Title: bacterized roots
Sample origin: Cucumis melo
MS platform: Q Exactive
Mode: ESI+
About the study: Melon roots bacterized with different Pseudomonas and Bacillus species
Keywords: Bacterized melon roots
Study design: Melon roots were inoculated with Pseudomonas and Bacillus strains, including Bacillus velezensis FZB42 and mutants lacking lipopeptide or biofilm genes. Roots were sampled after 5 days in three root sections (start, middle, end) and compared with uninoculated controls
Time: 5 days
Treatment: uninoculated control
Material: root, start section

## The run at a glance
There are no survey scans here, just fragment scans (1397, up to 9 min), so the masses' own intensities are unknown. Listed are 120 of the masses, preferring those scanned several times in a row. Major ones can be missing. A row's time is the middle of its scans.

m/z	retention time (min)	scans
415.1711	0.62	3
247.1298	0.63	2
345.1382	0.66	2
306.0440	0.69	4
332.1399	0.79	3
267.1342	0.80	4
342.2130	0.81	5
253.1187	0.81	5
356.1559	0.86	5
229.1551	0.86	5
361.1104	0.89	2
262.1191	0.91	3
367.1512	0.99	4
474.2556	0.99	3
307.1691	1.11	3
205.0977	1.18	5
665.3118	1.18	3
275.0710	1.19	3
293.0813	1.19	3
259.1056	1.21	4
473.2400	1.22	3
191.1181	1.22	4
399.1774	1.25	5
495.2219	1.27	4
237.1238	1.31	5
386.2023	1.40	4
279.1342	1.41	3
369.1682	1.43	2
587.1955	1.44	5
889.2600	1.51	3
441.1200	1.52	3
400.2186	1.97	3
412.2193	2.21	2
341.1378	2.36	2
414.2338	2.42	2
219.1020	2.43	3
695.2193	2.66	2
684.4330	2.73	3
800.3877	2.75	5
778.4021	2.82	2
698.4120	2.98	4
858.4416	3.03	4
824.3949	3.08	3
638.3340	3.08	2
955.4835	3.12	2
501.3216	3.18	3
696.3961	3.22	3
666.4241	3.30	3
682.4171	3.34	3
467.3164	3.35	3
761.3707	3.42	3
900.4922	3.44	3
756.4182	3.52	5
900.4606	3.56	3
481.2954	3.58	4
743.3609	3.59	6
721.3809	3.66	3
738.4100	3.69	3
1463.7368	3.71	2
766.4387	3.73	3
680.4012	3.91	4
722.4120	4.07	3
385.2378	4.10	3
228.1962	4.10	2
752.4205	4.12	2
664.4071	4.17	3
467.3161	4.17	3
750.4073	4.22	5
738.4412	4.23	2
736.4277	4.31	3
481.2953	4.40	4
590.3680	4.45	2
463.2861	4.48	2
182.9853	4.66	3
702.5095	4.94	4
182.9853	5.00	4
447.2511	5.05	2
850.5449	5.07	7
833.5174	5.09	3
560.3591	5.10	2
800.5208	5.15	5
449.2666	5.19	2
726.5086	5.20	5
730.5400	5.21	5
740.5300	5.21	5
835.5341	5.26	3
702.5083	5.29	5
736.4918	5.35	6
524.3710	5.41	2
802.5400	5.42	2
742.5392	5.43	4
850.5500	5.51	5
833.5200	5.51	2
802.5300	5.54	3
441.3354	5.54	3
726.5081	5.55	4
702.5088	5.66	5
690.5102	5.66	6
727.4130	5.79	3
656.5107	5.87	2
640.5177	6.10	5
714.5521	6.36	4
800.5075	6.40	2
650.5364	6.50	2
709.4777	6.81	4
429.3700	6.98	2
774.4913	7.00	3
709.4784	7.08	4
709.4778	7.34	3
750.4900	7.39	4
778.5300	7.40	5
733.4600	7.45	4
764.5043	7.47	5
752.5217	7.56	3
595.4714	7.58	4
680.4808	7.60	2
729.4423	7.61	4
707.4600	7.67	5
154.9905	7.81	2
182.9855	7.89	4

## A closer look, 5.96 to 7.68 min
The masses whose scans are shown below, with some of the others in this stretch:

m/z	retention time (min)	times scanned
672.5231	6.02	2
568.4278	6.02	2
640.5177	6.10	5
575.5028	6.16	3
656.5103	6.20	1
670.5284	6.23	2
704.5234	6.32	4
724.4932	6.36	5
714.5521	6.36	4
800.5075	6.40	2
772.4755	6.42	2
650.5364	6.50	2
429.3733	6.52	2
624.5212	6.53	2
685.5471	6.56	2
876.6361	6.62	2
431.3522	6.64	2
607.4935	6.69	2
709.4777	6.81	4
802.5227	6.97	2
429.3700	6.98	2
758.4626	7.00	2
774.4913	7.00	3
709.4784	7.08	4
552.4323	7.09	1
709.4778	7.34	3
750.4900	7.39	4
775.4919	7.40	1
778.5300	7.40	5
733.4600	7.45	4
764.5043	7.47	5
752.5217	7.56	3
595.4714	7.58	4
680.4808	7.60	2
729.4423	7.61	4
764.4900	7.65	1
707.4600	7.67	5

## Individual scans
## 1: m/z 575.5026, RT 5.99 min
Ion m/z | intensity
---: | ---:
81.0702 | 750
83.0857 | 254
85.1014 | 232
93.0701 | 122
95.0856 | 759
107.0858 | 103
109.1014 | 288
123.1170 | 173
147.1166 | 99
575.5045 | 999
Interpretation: Candidate ion formulas, none certain: C37H67O4+, score 0.64. Assuming C37H67O4+: assigned product ions: 147.1166 C11H15+, 123.1170 C9H15+, 109.1014 C8H13+, 107.0858 C8H11+, 95.0856 C7H11+, 93.0701 C7H9+, 85.1014 C6H13+, 83.0857 C6H11+, 81.0702 C6H9+. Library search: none.

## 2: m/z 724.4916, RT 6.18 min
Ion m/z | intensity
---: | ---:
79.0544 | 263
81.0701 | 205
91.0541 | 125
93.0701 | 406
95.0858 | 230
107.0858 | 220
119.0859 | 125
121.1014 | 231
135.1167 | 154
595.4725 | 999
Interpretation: Tentative composition C40H71NO8P+.
Annotated peaks:
  135.1167: C10H15+
  119.0859: C9H11+
  107.0858: C8H11+
  95.0858: C7H11+
  93.0701: C7H9+
  91.0541: C7H7+
  81.0701: C6H9+
  79.0544: C6H7+

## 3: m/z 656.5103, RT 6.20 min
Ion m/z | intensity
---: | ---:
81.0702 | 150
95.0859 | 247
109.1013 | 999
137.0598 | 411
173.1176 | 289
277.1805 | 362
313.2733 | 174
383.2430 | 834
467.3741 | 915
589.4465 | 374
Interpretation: Tentative composition C37H70NO8+.
Annotated peaks:
  589.4465: C36H61O6+
  467.3741: C28H51O5+ loss of C9H19NO3
  383.2430: C21H35O6+
  313.2733: C19H37O3+
  277.1805: C17H25O3+
  173.1176: C9H17O3+
  137.0598: C8H9O2+
  109.1013: C8H13+
  95.0859: C7H11+
  81.0702: C6H9+

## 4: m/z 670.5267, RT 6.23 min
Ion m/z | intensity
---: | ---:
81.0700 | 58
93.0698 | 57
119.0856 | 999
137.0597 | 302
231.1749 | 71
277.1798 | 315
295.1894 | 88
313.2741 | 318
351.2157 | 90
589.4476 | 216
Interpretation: Likely formula C38H68O8 ([M+NH4]+, ion C38H72NO8+). A better scan would help confirm this.
Annotated peaks:
  589.4476: C36H61O6+
  351.2157: C20H31O5+
  313.2741: C19H37O3+
  295.1894: C17H27O4+
  277.1798: C17H25O3+
  231.1749: C16H23O+
  137.0597: C8H9O2+
  119.0856: C9H11+
  93.0698: C7H9+
  81.0700: C6H9+

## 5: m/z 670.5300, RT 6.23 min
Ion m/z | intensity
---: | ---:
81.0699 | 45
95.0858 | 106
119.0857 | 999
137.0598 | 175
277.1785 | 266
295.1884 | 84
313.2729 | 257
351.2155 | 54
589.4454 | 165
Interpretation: Small ions: 119.0857 C9H11+, 95.0858 C7H11+. No confident formula. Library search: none.

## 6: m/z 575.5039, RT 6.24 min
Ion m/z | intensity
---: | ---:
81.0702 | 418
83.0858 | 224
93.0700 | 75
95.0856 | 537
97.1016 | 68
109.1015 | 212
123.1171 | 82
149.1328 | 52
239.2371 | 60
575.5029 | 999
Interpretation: Tentative composition C37H67O4+. This spectrum alone may not be enough to confirm it.
Annotated peaks:
  575.5029: C37H67O4+ precursor
  239.2371: C16H31O+
  149.1328: C11H17+
  123.1171: C9H15+
  109.1015: C8H13+
  97.1016: C7H13+
  95.0856: C7H11+
  93.0700: C7H9+
  83.0858: C6H11+
  81.0702: C6H9+

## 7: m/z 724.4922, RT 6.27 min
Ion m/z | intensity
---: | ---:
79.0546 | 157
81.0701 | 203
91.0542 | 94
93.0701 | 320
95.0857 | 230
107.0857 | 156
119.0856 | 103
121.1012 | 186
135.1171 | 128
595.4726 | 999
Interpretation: Tentative composition C40H71NO8P+.
Annotated peaks:
  135.1171: C10H15+
  119.0856: C9H11+
  107.0857: C8H11+
  95.0857: C7H11+
  93.0701: C7H9+
  91.0542: C7H7+
  81.0701: C6H9+
  79.0546: C6H7+

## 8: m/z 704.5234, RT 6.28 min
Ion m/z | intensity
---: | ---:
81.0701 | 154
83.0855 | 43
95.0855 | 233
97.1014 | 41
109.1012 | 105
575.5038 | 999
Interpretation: Tentatively CCCCCC=CCC=CCCCCCCCC(=O)OC(COC(=O)CCCCCCCCCCCCCCC)COP(=O)(O)OC or a related isomer (C38H71O8P, [M+NH4]+). Likely class: Glycerophospholipids.
Annotated peaks:
  575.5038: C37H67O4+
  109.1012: C8H13+
  97.1014: C7H13+
  95.0855: C7H11+
  83.0855: C6H11+
  81.0701: C6H9+

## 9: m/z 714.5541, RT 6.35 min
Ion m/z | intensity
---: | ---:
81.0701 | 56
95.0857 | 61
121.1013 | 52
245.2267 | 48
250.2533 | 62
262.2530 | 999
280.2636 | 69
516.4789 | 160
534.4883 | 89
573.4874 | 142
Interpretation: A weak lead: HexCer 34:2;O3, C40H75NO9, [M+H]+.
Annotated peaks:
  573.4874: C37H65O4+
  534.4883: C34H64NO3+ loss of C6H12O6
  516.4789: C34H62NO2+ loss of C6H14O7
  280.2636: C18H34NO+
  262.2530: C18H32N+
  250.2533: C17H32N+
  245.2267: C18H29+
  95.0857: C7H11+
  81.0701: C6H9+

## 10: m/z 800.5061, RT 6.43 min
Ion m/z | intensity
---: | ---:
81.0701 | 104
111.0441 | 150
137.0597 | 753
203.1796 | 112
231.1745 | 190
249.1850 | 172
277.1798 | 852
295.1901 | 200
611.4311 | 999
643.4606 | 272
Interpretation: Small ions: 111.0441 C6H7O2+, 81.0701 C6H9+. No confident formula. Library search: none.

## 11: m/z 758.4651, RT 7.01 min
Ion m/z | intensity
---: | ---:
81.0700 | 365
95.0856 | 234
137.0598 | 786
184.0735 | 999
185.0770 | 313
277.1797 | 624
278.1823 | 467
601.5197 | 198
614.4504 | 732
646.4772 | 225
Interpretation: Small ions: 95.0856 C7H11+, 81.0700 C6H9+. No confident formula. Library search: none.

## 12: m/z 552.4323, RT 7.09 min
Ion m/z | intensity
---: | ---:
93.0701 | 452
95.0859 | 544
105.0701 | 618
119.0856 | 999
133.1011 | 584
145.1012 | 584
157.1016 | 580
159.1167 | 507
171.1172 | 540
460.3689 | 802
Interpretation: Small ions: 171.1172 C13H15+, 159.1167 C12H15+, 157.1016 C12H13+, 145.1012 C11H13+, 133.1011 C10H13+, 119.0856 C9H11+, 105.0701 C8H9+, 95.0859 C7H11+, 93.0701 C7H9+. Candidate ion formulas, none certain: C38H54N3+, score 0.13. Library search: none.

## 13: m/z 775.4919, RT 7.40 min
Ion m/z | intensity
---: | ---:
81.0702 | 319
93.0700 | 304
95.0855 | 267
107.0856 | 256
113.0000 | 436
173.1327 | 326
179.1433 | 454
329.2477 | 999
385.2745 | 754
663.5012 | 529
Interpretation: Small ions: 173.1327 C13H17+, 107.0856 C8H11+, 95.0855 C7H11+, 93.0700 C7H9+, 81.0702 C6H9+. No confident formula. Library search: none.

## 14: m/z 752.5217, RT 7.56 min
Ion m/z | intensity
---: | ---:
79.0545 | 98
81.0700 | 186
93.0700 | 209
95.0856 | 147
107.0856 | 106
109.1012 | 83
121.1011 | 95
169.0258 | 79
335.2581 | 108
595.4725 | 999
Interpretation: Tentatively CCC=CCC=CCC=CCC=CCCCCC(=O)OC(COC(=O)CCCCCCCC=CCC=CCCCCCC)COP(=O)(O)OCC or a related isomer (C42H71O8P, [M+NH4]+).
Annotated peaks:
  335.2581: C21H35O3+
  169.0258: C4H10O5P+
  109.1012: C8H13+
  107.0856: C8H11+
  95.0856: C7H11+
  93.0700: C7H9+
  81.0700: C6H9+
  79.0545: C6H7+

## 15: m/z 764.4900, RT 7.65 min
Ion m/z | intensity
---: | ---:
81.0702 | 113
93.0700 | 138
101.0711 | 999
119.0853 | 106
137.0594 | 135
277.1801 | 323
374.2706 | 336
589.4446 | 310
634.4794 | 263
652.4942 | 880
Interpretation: Small ions: 119.0853 C9H11+, 101.0711 C4H9N2O+, 93.0700 C7H9+, 81.0702 C6H9+. No confident formula. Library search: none.

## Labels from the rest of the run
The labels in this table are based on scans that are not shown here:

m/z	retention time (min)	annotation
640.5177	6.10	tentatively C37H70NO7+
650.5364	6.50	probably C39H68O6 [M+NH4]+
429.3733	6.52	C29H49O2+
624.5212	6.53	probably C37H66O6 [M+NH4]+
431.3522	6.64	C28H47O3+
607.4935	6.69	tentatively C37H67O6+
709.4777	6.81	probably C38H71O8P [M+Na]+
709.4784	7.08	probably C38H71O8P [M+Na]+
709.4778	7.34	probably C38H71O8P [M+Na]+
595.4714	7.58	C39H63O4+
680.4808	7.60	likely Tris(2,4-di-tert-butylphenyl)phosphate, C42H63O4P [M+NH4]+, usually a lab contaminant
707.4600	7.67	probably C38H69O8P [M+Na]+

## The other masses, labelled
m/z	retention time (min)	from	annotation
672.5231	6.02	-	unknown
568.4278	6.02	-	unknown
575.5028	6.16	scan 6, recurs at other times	tentatively C37H67O4+ (perhaps background, or a peak's tail)
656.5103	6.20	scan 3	tentatively C37H70NO8+
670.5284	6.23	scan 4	probably C38H68O8 [M+NH4]+
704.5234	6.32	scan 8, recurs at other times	tentatively CCCCCC=CCC=CCCCCCCCC(=O)OC(COC(=O)CCCCCCCCCCCCCCC)COP(=O)(O)OC or an isomer, C38H71O8P [M+NH4]+ (perhaps background, or a peak's tail)
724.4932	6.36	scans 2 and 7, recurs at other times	tentatively C40H71NO8P+ (perhaps background, or a peak's tail)
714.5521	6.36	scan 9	tentatively HexCer 34:2;O3, C40H75NO9 [M+H]+
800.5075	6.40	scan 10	unknown
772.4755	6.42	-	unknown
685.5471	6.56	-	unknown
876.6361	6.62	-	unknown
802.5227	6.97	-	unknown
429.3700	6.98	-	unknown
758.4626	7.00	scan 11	unknown
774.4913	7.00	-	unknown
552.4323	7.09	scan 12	unknown
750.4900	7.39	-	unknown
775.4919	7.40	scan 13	unknown
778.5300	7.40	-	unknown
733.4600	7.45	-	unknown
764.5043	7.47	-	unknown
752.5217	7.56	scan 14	tentatively CCC=CCC=CCC=CCC=CCCCCC(=O)OC(COC(=O)CCCCCCCC=CCC=CCCCCCC)COP(=O)(O)OCC or an isomer, C42H71O8P [M+NH4]+
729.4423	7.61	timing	probably [M+2Na-H]+ of the molecule that gives 707.4600 (C38H69O8P)
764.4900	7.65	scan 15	unknown

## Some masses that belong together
- At 7.67 min, 2 masses probably come from one molecule, C38H69O8P: 707.4600 [M+Na]+ and 729.4423 [M+2Na-H]+.